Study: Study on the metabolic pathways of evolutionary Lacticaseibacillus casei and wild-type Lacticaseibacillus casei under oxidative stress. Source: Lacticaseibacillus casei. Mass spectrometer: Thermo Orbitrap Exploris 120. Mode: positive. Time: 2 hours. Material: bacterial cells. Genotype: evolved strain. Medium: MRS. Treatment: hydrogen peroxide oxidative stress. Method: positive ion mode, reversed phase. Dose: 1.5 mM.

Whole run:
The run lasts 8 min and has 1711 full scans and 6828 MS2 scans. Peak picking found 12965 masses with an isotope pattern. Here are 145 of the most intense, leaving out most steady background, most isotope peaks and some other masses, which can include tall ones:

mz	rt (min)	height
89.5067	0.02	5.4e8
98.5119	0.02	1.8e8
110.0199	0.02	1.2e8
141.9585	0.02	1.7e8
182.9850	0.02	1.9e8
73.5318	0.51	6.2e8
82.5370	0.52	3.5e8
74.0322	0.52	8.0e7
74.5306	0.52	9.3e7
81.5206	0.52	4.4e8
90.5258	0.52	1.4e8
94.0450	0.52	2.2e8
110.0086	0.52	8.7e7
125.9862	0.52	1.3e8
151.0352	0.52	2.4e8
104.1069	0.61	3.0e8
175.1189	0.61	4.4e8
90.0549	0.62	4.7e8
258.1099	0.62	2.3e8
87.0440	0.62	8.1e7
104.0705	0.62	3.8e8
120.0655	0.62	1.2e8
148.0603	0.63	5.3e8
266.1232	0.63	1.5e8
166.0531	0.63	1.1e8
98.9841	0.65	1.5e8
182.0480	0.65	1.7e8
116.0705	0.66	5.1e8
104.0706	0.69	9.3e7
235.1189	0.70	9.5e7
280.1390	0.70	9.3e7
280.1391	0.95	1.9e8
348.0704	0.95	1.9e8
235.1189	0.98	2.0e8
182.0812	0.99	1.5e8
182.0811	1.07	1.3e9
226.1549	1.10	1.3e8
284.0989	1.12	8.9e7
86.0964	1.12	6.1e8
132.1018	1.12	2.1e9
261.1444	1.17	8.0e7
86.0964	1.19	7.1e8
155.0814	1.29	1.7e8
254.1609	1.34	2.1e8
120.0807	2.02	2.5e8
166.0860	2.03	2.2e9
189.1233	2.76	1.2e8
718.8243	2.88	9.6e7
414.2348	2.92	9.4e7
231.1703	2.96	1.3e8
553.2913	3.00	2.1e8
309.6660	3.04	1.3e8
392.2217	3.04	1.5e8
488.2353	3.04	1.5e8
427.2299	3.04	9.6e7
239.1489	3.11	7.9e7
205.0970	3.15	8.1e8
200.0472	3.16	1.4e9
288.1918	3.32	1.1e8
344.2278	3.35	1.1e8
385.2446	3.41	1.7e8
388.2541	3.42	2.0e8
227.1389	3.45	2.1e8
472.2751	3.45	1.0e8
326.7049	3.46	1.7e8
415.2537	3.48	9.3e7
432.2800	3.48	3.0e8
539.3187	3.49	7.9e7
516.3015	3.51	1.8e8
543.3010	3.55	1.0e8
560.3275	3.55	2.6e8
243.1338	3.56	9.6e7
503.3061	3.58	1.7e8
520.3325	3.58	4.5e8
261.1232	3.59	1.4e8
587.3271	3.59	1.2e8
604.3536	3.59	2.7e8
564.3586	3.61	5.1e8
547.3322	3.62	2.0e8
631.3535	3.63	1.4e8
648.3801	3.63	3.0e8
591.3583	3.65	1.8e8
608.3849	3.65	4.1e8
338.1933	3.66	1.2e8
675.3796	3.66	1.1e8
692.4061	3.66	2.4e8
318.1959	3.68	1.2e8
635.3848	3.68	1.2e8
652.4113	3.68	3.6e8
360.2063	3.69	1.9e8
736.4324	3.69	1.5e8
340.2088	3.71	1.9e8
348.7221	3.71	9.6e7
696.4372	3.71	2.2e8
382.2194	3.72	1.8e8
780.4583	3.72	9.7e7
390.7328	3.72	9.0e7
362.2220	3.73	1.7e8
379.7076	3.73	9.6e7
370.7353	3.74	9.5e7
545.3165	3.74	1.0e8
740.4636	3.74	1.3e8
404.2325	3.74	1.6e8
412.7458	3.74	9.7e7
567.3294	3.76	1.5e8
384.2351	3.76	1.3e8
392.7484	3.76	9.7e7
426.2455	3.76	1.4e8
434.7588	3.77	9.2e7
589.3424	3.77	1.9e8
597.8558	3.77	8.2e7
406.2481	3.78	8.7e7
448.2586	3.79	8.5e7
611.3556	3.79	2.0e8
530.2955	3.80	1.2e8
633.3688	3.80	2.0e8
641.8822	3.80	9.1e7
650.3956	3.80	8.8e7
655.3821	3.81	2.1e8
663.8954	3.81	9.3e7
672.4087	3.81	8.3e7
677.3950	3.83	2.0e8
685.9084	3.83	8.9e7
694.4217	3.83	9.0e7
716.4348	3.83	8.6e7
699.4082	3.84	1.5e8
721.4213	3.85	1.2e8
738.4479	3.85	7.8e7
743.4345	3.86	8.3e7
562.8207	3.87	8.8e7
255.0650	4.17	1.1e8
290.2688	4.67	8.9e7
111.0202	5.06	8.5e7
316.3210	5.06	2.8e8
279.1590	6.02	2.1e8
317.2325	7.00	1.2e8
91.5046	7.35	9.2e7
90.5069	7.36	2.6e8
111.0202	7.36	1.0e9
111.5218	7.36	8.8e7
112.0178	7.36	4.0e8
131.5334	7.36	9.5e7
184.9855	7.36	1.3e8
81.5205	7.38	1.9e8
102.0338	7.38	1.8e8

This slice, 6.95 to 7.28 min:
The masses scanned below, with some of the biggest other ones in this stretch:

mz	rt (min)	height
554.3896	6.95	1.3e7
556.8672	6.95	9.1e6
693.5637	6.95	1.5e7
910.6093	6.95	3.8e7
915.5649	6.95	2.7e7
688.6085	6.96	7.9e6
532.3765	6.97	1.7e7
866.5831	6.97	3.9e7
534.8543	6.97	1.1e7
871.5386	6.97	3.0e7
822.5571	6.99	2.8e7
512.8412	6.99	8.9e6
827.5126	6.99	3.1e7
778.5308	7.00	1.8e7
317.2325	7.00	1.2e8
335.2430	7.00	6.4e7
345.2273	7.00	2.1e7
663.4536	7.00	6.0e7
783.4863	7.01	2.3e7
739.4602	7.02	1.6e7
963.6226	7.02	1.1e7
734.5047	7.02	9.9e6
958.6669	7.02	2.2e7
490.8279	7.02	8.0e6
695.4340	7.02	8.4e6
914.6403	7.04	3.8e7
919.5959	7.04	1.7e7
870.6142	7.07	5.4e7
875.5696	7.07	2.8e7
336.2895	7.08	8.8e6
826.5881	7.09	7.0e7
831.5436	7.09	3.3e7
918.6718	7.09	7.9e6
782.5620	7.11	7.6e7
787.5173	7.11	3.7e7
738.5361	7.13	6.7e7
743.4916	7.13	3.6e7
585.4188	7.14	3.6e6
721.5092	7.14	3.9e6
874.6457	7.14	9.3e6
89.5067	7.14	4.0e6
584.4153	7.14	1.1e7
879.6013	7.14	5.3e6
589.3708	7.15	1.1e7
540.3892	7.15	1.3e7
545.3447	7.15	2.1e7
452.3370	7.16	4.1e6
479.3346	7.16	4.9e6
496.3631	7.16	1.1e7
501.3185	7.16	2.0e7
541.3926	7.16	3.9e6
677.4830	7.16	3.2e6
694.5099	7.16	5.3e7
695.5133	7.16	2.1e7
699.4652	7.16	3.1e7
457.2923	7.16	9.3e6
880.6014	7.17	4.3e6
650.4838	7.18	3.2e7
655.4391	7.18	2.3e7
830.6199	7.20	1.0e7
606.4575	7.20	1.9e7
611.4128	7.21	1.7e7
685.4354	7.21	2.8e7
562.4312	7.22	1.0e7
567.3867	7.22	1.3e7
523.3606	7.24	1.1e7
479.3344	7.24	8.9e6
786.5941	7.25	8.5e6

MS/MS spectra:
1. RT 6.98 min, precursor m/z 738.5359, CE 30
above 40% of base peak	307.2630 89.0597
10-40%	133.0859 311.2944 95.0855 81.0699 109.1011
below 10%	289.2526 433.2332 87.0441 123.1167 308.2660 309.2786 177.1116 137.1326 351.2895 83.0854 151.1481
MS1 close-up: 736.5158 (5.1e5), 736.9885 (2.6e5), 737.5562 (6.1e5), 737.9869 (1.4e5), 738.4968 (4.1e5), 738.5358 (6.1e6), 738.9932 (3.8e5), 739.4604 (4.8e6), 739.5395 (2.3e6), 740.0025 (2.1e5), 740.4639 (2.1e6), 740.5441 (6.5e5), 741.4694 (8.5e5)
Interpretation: Tentatively CCCCCC=CCC=CCCCCCCCC(=O)OCCOCCOCCOCCOCCOCCOCCOCCOCCOCCO or a related isomer (C38H72O12, [M+NH4]+). Confidence 0.64.
Annotated peaks:
- 81.0699 = C6H9+
- 83.0854 = C6H11+
- 87.0441 = C4H7O2+
- 89.0597 = C4H9O2+
- 95.0855 = C7H11+
- 109.1011 = C8H13+
- 123.1167 = C9H15+
- 133.0859 = C6H13O3+
- 137.1326 = C10H17+
- 151.1481 = C11H19+
- 177.1116 = C8H17O4+
- 289.2526 = C20H33O+
- 307.2630 = C20H35O2+
- 309.2786 = C20H37O2+
- 311.2944 = C20H39O2+
- 351.2895 = C22H39O3+

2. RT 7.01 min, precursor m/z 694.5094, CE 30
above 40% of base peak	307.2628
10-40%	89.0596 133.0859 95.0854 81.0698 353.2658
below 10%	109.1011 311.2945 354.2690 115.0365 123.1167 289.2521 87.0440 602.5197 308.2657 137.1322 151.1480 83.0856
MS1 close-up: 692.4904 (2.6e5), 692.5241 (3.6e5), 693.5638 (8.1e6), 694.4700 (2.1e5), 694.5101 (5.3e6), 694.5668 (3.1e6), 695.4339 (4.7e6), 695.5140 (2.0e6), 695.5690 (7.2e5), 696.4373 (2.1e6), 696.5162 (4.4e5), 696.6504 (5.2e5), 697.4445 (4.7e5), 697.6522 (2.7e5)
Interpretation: C36H72NO11+; most likely C36H68O11 as [M+NH4]+. No structure assigned. Confidence 0.91. Likely class: Fatty Acyls.
Annotated peaks:
- 81.0698 = C6H9+
- 87.0440 = C4H7O2+
- 89.0596 = C4H9O2+
- 95.0854 = C7H11+
- 109.1011 = C8H13+
- 123.1167 = C9H15+
- 133.0859 = C6H13O3+
- 137.1322 = C10H17+
- 289.2521 = C20H33O+
- 307.2628 = C20H35O2+
- 311.2945 = C20H39O2+
Ranked candidates for C36H68O11 [M+NH4]+:
- 0.22 CCCCCC=CCC=CCCCCCCCC(=O)OCCOCCOCCOCCOCCOCCOCCOCCOCCO (in silico)
- 0.78 something else

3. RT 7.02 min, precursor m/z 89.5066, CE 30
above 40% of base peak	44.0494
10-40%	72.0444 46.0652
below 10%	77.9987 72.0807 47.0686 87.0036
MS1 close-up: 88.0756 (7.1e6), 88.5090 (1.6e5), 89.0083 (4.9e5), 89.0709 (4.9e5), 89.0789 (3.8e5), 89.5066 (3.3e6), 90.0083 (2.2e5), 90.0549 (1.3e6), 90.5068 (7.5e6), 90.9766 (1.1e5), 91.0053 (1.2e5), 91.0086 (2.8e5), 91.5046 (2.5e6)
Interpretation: Unknown.

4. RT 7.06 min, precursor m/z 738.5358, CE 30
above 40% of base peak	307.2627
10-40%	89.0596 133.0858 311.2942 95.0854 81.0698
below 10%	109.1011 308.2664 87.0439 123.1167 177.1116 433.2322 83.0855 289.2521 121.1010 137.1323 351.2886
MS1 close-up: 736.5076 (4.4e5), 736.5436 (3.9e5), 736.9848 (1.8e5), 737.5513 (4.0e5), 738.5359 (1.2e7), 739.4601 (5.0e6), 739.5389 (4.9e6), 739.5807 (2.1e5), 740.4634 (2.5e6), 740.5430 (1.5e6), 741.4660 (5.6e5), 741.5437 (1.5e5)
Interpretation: Tentatively CCCCCC=CCC=CCCCCCCCC(=O)OCCOCCOCCOCCOCCOCCOCCOCCOCCOCCO or a related isomer (C38H72O12, [M+NH4]+). Confidence 0.70. Likely class: Fatty Acyls.
Annotated peaks:
- 81.0698 = C6H9+
- 89.0596 = C4H9O2+
- 95.0854 = C7H11+
- 109.1011 = C8H13+
- 133.0858 = C6H13O3+
- 307.2627 = C20H35O2+
- 311.2942 = C20H39O2+

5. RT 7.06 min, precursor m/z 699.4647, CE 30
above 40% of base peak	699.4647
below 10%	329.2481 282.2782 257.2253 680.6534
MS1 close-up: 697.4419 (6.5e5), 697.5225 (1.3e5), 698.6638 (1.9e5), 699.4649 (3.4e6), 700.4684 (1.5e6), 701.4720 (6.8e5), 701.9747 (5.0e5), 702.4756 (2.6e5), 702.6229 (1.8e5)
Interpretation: Elutes with scan 2, and the two masses fit one molecule, C36H68O11, as [M+NH4]+ there and [M+Na]+ here. So this ion is probably C36H68NaO11+.

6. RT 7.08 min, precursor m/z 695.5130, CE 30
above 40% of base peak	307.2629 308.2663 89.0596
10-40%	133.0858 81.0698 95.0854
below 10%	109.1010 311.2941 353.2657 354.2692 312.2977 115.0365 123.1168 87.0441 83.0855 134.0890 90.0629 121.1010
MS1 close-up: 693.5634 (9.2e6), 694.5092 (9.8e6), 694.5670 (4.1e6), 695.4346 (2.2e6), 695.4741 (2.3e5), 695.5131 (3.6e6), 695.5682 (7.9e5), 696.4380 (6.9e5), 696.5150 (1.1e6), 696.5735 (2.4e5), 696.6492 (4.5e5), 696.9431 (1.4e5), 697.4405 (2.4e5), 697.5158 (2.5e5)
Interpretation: C36H72NO11+; most likely C36H68O11 as [M+NH4]+. No structure assigned. Confidence 0.87. Likely class: Fatty Acyls. What was isolated is the M+1 isotope of that ion.

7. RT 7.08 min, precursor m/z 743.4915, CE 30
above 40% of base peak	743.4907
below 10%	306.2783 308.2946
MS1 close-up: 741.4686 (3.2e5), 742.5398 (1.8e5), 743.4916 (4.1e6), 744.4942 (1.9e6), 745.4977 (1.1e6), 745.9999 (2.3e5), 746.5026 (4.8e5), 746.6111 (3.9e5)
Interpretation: Appears at about the same time as scan 1, and together they fit one molecule, C38H72O12, as [M+NH4]+ there and [M+Na]+ here. The ion is then C38H72NaO12+.

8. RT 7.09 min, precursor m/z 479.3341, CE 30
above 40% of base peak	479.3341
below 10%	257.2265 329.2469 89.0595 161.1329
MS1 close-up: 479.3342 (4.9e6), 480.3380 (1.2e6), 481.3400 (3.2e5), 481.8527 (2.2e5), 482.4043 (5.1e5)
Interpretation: C26H48NaO6+; most likely C26H48O6 as [M+Na]+. No structure assigned. Confidence 0.85. Likely class: Fatty Acyls. Another ion of the same compound would help confirm this.
Annotated peaks:
- 161.1329 = C12H17+
- 257.2265 = C19H29+
- 479.3341 = precursor

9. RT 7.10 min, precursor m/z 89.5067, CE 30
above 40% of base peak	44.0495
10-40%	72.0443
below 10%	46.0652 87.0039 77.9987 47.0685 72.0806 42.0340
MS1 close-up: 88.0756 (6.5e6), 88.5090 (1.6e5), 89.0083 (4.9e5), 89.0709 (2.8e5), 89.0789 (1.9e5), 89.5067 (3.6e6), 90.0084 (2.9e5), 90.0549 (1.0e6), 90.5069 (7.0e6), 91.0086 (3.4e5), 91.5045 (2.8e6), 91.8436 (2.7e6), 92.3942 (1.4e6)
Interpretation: Unknown.

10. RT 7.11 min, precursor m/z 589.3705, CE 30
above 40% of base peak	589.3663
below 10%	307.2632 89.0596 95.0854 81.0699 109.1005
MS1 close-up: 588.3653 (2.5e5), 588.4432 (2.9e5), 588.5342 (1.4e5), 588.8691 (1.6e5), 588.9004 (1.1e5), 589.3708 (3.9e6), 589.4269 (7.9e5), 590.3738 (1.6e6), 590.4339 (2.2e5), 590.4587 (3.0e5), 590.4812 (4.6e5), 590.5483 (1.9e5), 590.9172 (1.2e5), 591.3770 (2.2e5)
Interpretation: By mass alone: 95.0854 C7H11+, 89.0596 C4H9O2+, 81.0699 C6H9+. Possible markers: 89.0596 (polyethylene glycol unit). Candidate ion formulas, none certain: C32H54NaO8+, score 0.28.

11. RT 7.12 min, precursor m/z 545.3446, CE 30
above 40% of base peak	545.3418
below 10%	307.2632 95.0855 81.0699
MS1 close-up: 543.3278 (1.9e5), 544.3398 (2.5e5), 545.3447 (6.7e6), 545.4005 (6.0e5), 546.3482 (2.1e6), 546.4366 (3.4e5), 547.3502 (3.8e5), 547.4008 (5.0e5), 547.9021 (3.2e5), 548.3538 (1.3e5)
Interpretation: [M+Na]+ of C30H50O7; best candidate, uncertain: CC(C)C1=CC2=CCC3C(C)(C(=O)OCCOCCOCCOCCOCCO)CCCC3(C)C2CC1. Another ion of the same compound would help confirm this. Confidence 0.64.
Annotated peaks:
- 81.0699 = C6H9+
- 95.0855 = C7H11+
- 307.2632 = C20H35O2+
- 545.3418 = precursor

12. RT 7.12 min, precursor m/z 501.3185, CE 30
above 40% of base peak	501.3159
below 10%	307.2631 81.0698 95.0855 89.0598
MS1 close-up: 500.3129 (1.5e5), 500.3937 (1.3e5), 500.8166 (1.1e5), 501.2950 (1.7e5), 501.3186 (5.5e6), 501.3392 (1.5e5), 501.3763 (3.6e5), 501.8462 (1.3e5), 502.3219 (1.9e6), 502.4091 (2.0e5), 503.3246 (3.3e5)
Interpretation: Elutes with scan 8, and together they fit one molecule, C26H48O6, as [M+Na]+ there and [M+2Na-H]+ here. From this scan alone: C28H46NaO6+; most likely C28H46O6 as [M+Na]+. No structure assigned. Confidence 0.88. Likely class: Prenol lipids. Another ion of the same compound would help confirm this.
Annotated peaks:
- 81.0698 = C6H9+
- 95.0855 = C7H11+
- 307.2631 = C20H35O2+
- 501.3159 = precursor

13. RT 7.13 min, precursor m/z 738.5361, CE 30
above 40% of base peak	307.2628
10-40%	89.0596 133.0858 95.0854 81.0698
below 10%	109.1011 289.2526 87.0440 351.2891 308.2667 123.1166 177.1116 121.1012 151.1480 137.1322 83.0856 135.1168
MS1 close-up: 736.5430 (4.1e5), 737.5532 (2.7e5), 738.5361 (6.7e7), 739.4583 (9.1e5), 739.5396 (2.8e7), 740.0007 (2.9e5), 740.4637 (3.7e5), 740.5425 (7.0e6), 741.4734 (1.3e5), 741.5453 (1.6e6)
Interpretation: Best ion formula, uncertain: C38H76NO12+. Confidence 0.88.
Annotated peaks:
- 81.0698 = C6H9+
- 87.0440 = C4H7O2+
- 89.0596 = C4H9O2+
- 95.0854 = C7H11+
- 109.1011 = C8H13+
- 133.0858 = C6H13O3+
- 289.2526 = C20H33O+
- 307.2628 = C20H35O2+

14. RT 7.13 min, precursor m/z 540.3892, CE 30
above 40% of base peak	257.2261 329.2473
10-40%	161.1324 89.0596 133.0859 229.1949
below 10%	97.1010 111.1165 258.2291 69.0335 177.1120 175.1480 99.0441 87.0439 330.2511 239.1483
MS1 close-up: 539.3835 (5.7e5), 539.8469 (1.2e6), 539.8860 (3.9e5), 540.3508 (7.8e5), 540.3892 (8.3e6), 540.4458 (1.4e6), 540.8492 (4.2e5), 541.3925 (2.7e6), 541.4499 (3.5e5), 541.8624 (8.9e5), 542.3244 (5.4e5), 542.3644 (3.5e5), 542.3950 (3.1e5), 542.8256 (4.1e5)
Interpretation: Comes out with scan 11, and the two masses fit one molecule, C30H50O7, as [M+Na]+ there and [M+NH4]+ here. Likely CC(C)C1=CC2=CCC3C(C)(C(=O)OCCOCCOCCOCCOCCO)CCCC3(C)C2CC1 (C30H50O7, [M+NH4]+). Confidence 0.70. Likely class: Prenol lipids.
Annotated peaks:
- 97.1010 = C7H13+
- 161.1324 = C12H17+
- 229.1949 = C17H25+
- 257.2261 = C19H29+ (*C1(C)CCCC2(C)C3CCC(C(C)C)=CC3=CCC12)
Ranked candidates for C30H50O7 [M+NH4]+:
- 0.70 CC(C)C1=CC2=CCC3C(C)(C(=O)OCCOCCOCCOCCOCCO)CCCC3(C)C2CC1
- 0.30 something else

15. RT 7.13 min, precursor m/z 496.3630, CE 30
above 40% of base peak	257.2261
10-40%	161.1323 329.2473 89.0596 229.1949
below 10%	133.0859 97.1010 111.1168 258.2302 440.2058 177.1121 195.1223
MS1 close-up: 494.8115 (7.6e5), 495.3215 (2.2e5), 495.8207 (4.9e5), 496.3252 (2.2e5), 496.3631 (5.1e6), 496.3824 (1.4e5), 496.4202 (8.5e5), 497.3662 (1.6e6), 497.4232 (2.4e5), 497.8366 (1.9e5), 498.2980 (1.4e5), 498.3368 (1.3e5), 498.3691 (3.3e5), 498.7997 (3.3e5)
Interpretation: C28H50NO6+; most likely C28H46O6 as [M+NH4]+. No structure assigned. Confidence 0.95. Likely class: Prenol lipids.
Annotated peaks:
- 97.1010 = C7H13+
- 111.1168 = C8H15+
- 161.1323 = C12H17+
- 229.1949 = C17H25+
- 257.2261 = C19H29+
Ranked candidates for C28H46O6 [M+NH4]+:
- 0.07 CC(C)C1=CC2=CCC3C(C)(C(=O)OCCOCCOCCOCCO)CCCC3(C)C2CC1 (in silico)
- 0.06 C=CC1(C)CCC2C(=CCC3C(C)(C(=O)OCCOCCOCCOCCO)CCCC23C)C1 (in silico)
- 0.87 something else

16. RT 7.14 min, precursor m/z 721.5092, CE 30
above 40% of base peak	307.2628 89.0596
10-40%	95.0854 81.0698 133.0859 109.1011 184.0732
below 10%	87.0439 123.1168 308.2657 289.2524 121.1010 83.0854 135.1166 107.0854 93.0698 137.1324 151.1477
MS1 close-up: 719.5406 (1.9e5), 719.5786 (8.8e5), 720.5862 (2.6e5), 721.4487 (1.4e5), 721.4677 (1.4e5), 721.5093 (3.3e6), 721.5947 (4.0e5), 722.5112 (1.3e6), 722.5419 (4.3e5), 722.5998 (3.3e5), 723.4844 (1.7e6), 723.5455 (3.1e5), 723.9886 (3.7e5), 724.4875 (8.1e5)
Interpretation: Comes out with scan 1, and together they fit one molecule, C38H72O12, as [M+NH4]+ there and [M+H]+ here. [M+H]+ of C38H72O12; probably CCCCCC=CCC=CCCCCCCCC(=O)OCCOCCOCCOCCOCCOCCOCCOCCOCCOCCO or a near isomer. Confidence 0.74.
Annotated peaks:
- 81.0698 = C6H9+
- 83.0854 = C6H11+
- 87.0439 = C4H7O2+
- 89.0596 = C4H9O2+
- 95.0854 = C7H11+
- 109.1011 = C8H13+
- 121.1010 = C9H13+
- 123.1168 = C9H15+
- 133.0859 = C6H13O3+
- 289.2524 = C20H33O+
- 307.2628 = C20H35O2+

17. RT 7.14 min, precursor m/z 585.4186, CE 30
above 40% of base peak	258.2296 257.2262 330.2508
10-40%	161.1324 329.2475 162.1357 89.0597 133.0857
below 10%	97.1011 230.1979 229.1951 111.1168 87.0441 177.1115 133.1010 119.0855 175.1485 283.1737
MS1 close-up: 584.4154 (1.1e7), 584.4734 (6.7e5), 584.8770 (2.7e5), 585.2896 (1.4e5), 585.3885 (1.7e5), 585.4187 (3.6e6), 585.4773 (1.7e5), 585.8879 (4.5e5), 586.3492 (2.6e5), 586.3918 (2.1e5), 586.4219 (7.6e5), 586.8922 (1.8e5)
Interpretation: Best ion formula, uncertain: C32H58NO8+. What was isolated is the M+1 isotope of that ion.

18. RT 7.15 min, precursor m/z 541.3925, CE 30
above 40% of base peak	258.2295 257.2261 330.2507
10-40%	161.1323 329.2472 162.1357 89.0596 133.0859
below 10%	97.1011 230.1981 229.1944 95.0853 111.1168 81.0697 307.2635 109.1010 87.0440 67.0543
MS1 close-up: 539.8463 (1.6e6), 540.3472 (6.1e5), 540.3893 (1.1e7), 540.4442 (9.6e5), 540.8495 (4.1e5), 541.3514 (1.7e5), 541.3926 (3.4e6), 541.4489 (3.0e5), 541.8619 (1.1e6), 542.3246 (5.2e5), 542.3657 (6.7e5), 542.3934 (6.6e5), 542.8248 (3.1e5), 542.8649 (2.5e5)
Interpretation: Composition C30H54NO7+; not identified further. What was isolated is the M+1 isotope of that ion.

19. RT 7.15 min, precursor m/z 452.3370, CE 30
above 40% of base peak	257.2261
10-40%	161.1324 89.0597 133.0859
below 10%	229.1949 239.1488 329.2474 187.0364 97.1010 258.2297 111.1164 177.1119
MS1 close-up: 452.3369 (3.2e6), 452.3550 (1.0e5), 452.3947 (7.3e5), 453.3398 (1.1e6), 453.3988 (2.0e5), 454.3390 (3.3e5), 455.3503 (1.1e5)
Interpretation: C26H46NO5+; most likely C26H42O5 as [M+NH4]+. No structure assigned. Confidence 0.98. Likely class: Prenol lipids.
Annotated peaks:
- 97.1010 = C7H13+
- 161.1324 = C12H17+
- 229.1949 = C17H25+
- 257.2261 = C19H29+
Ranked candidates for C26H42O5 [M+NH4]+:
- 0.39 CC(C)C1=CC2=C(CC1)C1(C)CCCC(C)(C(=O)OCCOCCOCCO)C1CC2
- 0.17 C=CC1(C)CCC2C(=CCC3C(C)(C(=O)OCCOCCOCCO)CCCC23C)C1
- 0.44 something else

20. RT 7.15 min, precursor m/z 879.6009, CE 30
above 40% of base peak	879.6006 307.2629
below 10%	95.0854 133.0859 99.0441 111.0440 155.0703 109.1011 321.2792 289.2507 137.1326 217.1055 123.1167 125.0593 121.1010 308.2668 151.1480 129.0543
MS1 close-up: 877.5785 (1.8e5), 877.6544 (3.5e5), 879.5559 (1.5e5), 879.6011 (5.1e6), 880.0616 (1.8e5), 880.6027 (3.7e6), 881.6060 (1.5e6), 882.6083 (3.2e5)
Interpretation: By mass alone: 155.0703 C8H11O3+, 133.0859 C6H13O3+, 111.0440 C6H7O2+, 109.1011 C8H13+, 99.0441 C5H7O2+, 95.0854 C7H11+. Possible markers: 133.0859 (polyethylene glycol unit).

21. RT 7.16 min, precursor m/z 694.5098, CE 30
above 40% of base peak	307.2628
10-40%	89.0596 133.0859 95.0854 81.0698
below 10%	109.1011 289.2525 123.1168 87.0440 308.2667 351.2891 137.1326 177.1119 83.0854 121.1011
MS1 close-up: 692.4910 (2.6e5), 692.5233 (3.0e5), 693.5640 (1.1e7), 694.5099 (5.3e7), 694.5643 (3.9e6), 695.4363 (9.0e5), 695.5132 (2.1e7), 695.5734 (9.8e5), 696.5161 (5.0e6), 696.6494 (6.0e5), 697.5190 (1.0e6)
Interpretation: C36H72NO11+; most likely C36H68O11 as [M+NH4]+. No structure assigned. Confidence 0.93. Likely class: Fatty Acyls.
Annotated peaks:
- 81.0698 = C6H9+
- 89.0596 = C4H9O2+
- 95.0854 = C7H11+
- 109.1011 = C8H13+
- 133.0859 = C6H13O3+
- 307.2628 = C20H35O2+
Ranked candidates for C36H68O11 [M+NH4]+:
- 0.22 CCCCCC=CCC=CCCCCCCCC(=O)OCCOCCOCCOCCOCCOCCOCCOCCOCCO (in silico)
- 0.78 something else

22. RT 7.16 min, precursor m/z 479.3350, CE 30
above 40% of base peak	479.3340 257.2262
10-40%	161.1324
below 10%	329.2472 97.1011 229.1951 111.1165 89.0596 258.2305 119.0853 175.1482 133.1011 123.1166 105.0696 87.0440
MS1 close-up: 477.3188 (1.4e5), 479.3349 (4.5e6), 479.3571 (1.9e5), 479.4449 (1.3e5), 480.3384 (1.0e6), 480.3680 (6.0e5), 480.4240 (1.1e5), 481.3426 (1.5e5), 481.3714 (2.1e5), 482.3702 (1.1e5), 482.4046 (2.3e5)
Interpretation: By mass alone: 161.1324 C12H17+, 111.1165 C8H15+, 97.1011 C7H13+.

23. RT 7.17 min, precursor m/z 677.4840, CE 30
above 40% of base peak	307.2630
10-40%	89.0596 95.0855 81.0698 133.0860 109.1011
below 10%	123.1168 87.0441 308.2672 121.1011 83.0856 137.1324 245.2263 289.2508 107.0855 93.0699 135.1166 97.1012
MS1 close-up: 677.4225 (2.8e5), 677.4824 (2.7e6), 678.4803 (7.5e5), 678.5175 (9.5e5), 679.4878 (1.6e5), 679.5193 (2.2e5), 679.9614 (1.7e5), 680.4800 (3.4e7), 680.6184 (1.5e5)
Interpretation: Appears at about the same time as scan 2, and together they fit one molecule, C36H68O11, as [M+NH4]+ there and [M+H]+ here. The ion is then C36H69O11+.
Annotated peaks:
- 81.0698 = C6H9+
- 83.0856 = C6H11+
- 87.0441 = C4H7O2+
- 89.0596 = C4H9O2+
- 95.0855 = C7H11+
- 109.1011 = C8H13+
- 121.1011 = C9H13+
- 123.1168 = C9H15+
- 133.0860 = C6H13O3+
- 307.2630 = C20H35O2+

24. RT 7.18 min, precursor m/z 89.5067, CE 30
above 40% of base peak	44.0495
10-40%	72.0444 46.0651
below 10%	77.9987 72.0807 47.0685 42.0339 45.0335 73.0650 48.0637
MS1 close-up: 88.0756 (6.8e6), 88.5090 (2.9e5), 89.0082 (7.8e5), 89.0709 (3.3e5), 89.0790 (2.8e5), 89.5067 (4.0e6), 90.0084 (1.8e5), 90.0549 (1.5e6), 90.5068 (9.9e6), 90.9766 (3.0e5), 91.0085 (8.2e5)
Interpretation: Unknown.

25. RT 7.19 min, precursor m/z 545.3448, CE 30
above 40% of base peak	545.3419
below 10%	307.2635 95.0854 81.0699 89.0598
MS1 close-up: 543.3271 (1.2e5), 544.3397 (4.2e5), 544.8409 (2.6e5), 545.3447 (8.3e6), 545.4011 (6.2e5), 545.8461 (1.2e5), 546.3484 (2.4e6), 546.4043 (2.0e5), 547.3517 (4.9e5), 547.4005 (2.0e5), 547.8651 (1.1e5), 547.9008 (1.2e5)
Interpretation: Elutes with scan 14, and the two masses fit one molecule, C30H50O7, as [M+NH4]+ there and [M+Na]+ here. [M+Na]+ of C30H50O7; best candidate, uncertain: CC(C)C1=CC2=CCC3C(C)(C(=O)OCCOCCOCCOCCOCCO)CCCC3(C)C2CC1. Another ion of the same compound would help confirm this. Confidence 0.64.
Annotated peaks:
- 81.0699 = C6H9+
- 95.0854 = C7H11+
- 307.2635 = C20H35O2+
- 545.3419 = precursor

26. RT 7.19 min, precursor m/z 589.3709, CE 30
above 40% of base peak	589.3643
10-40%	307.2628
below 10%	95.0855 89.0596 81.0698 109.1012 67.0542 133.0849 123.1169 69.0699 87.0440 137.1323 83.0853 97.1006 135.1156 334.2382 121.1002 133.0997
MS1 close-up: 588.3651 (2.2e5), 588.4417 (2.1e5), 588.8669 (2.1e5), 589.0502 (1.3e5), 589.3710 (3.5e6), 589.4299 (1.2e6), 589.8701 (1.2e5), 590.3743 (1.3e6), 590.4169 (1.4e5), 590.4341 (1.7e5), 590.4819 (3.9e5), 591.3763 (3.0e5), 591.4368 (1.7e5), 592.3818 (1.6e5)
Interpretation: By mass alone: 137.1323 C10H17+, 123.1169 C9H15+, 109.1012 C8H13+, 95.0855 C7H11+, 89.0596 C4H9O2+, 87.0440 C4H7O2+, 81.0698 C6H9+, 69.0699 C5H9+, 67.0542 C5H7+. Possible markers: 89.0596 (polyethylene glycol unit).

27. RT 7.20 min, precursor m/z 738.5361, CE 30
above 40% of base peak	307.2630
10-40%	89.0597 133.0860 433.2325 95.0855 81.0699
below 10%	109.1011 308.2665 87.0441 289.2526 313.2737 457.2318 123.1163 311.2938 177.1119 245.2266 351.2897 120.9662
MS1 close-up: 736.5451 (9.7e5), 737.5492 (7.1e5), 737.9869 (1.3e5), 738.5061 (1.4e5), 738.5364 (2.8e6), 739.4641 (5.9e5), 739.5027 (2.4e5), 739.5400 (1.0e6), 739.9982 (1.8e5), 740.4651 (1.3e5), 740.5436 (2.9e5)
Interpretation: Elutes with scan 16, and together they fit one molecule, C38H72O12, as [M+H]+ there and [M+NH4]+ here. Tentatively CCCCCC=CCC=CCCCCCCCC(=O)OCCOCCOCCOCCOCCOCCOCCOCCOCCOCCO or a related isomer (C38H72O12, [M+NH4]+). Confidence 0.64.
Annotated peaks:
- 81.0699 = C6H9+
- 87.0441 = C4H7O2+
- 89.0597 = C4H9O2+
- 95.0855 = C7H11+
- 109.1011 = C8H13+
- 133.0860 = C6H13O3+
- 289.2526 = C20H33O+
- 307.2630 = C20H35O2+
- 313.2737 = C19H37O3+

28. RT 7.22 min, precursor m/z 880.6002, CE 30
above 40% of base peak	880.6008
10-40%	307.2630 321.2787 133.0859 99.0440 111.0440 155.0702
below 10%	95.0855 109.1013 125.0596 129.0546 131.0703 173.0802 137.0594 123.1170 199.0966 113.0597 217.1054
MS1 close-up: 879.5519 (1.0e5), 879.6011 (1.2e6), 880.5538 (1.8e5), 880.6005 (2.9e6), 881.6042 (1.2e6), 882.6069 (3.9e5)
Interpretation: By mass alone: 155.0702 C8H11O3+, 133.0859 C6H13O3+, 131.0703 C6H11O3+, 129.0546 C6H9O3+, 125.0596 C7H9O2+, 123.1170 C9H15+, 113.0597 C6H9O2+, 111.0440 C6H7O2+, 109.1013 C8H13+, 99.0440 C5H7O2+, 95.0855 C7H11+. Possible markers: 133.0859 (polyethylene glycol unit).

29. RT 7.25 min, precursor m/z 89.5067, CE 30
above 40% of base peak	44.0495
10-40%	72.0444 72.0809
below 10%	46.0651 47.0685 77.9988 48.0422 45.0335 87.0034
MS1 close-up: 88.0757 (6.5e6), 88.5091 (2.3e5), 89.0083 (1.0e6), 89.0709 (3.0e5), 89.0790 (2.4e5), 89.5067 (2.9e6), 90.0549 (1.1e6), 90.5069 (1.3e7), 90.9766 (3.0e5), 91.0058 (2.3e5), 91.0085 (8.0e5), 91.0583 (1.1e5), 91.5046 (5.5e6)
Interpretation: Not annotated.

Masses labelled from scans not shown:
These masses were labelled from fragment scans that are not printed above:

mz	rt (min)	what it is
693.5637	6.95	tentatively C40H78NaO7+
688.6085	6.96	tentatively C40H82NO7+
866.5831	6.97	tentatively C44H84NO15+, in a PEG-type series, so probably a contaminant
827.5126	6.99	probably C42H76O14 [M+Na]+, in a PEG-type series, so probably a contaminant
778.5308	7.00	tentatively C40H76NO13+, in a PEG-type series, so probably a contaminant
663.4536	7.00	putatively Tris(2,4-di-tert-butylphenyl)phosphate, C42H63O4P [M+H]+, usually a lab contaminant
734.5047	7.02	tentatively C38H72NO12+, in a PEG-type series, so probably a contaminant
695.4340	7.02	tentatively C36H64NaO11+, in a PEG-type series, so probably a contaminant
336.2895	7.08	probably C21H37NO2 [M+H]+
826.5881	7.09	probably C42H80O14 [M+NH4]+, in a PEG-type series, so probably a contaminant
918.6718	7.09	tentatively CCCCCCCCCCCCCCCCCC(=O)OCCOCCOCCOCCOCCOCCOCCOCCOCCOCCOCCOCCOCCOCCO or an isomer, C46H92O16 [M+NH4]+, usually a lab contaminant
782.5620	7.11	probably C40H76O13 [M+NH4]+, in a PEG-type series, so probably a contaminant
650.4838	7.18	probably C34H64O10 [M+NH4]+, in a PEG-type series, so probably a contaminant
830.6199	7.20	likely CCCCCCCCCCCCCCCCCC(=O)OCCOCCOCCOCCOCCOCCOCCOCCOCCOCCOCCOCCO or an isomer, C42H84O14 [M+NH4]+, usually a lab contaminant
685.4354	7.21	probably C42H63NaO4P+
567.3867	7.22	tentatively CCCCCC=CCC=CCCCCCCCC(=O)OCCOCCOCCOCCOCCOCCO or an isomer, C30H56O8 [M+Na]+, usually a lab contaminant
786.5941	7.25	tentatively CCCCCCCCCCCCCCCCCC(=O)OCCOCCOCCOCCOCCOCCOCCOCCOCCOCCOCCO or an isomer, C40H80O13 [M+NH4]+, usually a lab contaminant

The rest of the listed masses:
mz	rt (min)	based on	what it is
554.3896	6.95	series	probably an ethoxylated polymer, one of a series with steps of C2H4O
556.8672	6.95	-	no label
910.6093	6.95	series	probably an ethoxylated polymer, one of a series with steps of C2H4O
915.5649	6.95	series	probably an ethoxylated polymer, one of a series with steps of C2H4O
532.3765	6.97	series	probably an ethoxylated polymer, one of a series with steps of C2H4O
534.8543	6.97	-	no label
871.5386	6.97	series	probably an ethoxylated polymer, one of a series with steps of C2H4O
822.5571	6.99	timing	probably [M+NH4]+ of the molecule that gives 827.5126 (C42H76O14), in a PEG-type series, so probably a contaminant
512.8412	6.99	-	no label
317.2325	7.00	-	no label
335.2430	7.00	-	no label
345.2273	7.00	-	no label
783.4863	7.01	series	probably an ethoxylated polymer, one of a series with steps of C2H4O
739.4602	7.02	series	probably an ethoxylated polymer, one of a series with steps of C2H4O
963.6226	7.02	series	probably an ethoxylated polymer, one of a series with steps of C2H4O
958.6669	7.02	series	probably an ethoxylated polymer, one of a series with steps of C2H4O
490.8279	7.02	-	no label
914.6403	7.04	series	probably an ethoxylated polymer, one of a series with steps of C2H4O
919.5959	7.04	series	probably an ethoxylated polymer, one of a series with steps of C2H4O
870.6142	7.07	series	probably an ethoxylated polymer, one of a series with steps of C2H4O
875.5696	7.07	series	probably an ethoxylated polymer, one of a series with steps of C2H4O
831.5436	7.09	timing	probably [M+Na]+ of the molecule that gives 826.5881 (C42H80O14), in a PEG-type series, so probably a contaminant
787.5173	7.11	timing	probably [M+Na]+ of the molecule that gives 782.5620 (C40H76O13), in a PEG-type series, so probably a contaminant
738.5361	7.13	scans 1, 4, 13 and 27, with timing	probably [M+NH4]+ of the molecule that gives 721.5092 (C38H72O12), usually a lab contaminant
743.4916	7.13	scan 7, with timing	probably [M+Na]+ of the molecule that gives 721.5092 (C38H72O12), usually a lab contaminant
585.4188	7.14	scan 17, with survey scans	probably an isotope peak of 584.4153
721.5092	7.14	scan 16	likely CCCCCC=CCC=CCCCCCCCC(=O)OCCOCCOCCOCCOCCOCCOCCOCCOCCOCCO or an isomer, C38H72O12 [M+H]+, usually a lab contaminant
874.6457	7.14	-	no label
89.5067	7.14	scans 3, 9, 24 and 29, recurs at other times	no label (perhaps background, or a peak's tail)
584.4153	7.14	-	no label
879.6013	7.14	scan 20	no label
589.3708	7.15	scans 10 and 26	no label
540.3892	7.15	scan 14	likely CC(C)C1=CC2=CCC3C(C)(C(=O)OCCOCCOCCOCCOCCO)CCCC3(C)C2CC1, C30H50O7 [M+NH4]+, usually a lab contaminant
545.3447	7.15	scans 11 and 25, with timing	probably [M+Na]+ of the molecule that gives 540.3892 (C30H50O7), usually a lab contaminant
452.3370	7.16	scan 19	probably C26H42O5 [M+NH4]+
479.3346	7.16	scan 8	probably C26H48O6 [M+Na]+
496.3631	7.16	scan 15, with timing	probably [M+NH4]+ of the molecule that gives 501.3185 (C28H46O6)
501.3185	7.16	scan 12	probably C28H46O6 [M+Na]+
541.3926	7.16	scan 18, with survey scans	probably an isotope peak of 540.3892
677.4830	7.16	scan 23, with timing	probably [M+H]+ of the molecule that gives 694.5099 (C36H68O11), in a PEG-type series, so probably a contaminant
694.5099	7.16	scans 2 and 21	probably C36H68O11 [M+NH4]+, in a PEG-type series, so probably a contaminant
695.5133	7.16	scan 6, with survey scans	probably an isotope peak of 694.5099
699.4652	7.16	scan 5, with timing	probably [M+Na]+ of the molecule that gives 694.5099 (C36H68O11), in a PEG-type series, so probably a contaminant
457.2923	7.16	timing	probably [M+Na]+ of the molecule that gives 452.3370 (C26H42O5)
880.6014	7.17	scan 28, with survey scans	probably an isotope peak of 879.6013
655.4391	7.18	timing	probably [M+Na]+ of the molecule that gives 650.4838 (C34H64O10), in a PEG-type series, so probably a contaminant
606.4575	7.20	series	probably an ethoxylated polymer, one of a series with steps of C2H4O
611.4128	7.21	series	probably an ethoxylated polymer, one of a series with steps of C2H4O
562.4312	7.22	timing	probably [M+NH4]+ of the molecule that gives 567.3867 (tentatively CCCCCC=CCC=CCCCCCCCC(=O)OCCOCCOCCOCCOCCOCCO or an isomer), usually a lab contaminant
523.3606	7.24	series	probably an ethoxylated polymer, one of a series with steps of C2H4O
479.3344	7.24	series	probably an ethoxylated polymer, one of a series with steps of C2H4O

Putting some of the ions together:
- At 6.99 min, 2 masses probably come from one molecule, C42H76O14, in a PEG-type series, so probably a contaminant: 827.5126 [M+Na]+ and 822.5571 [M+NH4]+.
- At 7.09 min, 2 masses probably come from one molecule, C42H80O14, in a PEG-type series, so probably a contaminant: 826.5881 [M+NH4]+ and 831.5436 [M+Na]+.
- At 7.11 min, 2 masses probably come from one molecule, C40H76O13, in a PEG-type series, so probably a contaminant: 782.5620 [M+NH4]+ and 787.5173 [M+Na]+.
- At 7.14 min, 3 masses probably come from one molecule, likely CCCCCC=CCC=CCCCCCCCC(=O)OCCOCCOCCOCCOCCOCCOCCOCCOCCOCCO or an isomer (C38H72O12), usually a lab contaminant: 721.5092 [M+H]+, 743.4916 [M+Na]+ and 738.5361 [M+NH4]+.
- At 7.15 min, 2 masses probably come from one molecule, likely CC(C)C1=CC2=CCC3C(C)(C(=O)OCCOCCOCCOCCOCCO)CCCC3(C)C2CC1 (C30H50O7), usually a lab contaminant: 540.3892 [M+NH4]+ and 545.3447 [M+Na]+.
- At 7.16 min, 3 masses probably come from one molecule, C36H68O11, in a PEG-type series, so probably a contaminant: 694.5099 [M+NH4]+, 677.4830 [M+H]+ and 699.4652 [M+Na]+.
- At 7.16 min, 2 masses probably come from one molecule, C28H46O6: 501.3185 [M+Na]+ and 496.3631 [M+NH4]+.
- At 7.16 min, 2 masses probably come from one molecule, C26H42O5: 452.3370 [M+NH4]+ and 457.2923 [M+Na]+.
- At 7.18 min, 2 masses probably come from one molecule, C34H64O10, in a PEG-type series, so probably a contaminant: 650.4838 [M+NH4]+ and 655.4391 [M+Na]+.
- At 7.22 min, 2 masses probably come from one molecule, tentatively CCCCCC=CCC=CCCCCCCCC(=O)OCCOCCOCCOCCOCCOCCO or an isomer (C30H56O8), usually a lab contaminant: 567.3867 [M+Na]+ and 562.4312 [M+NH4]+.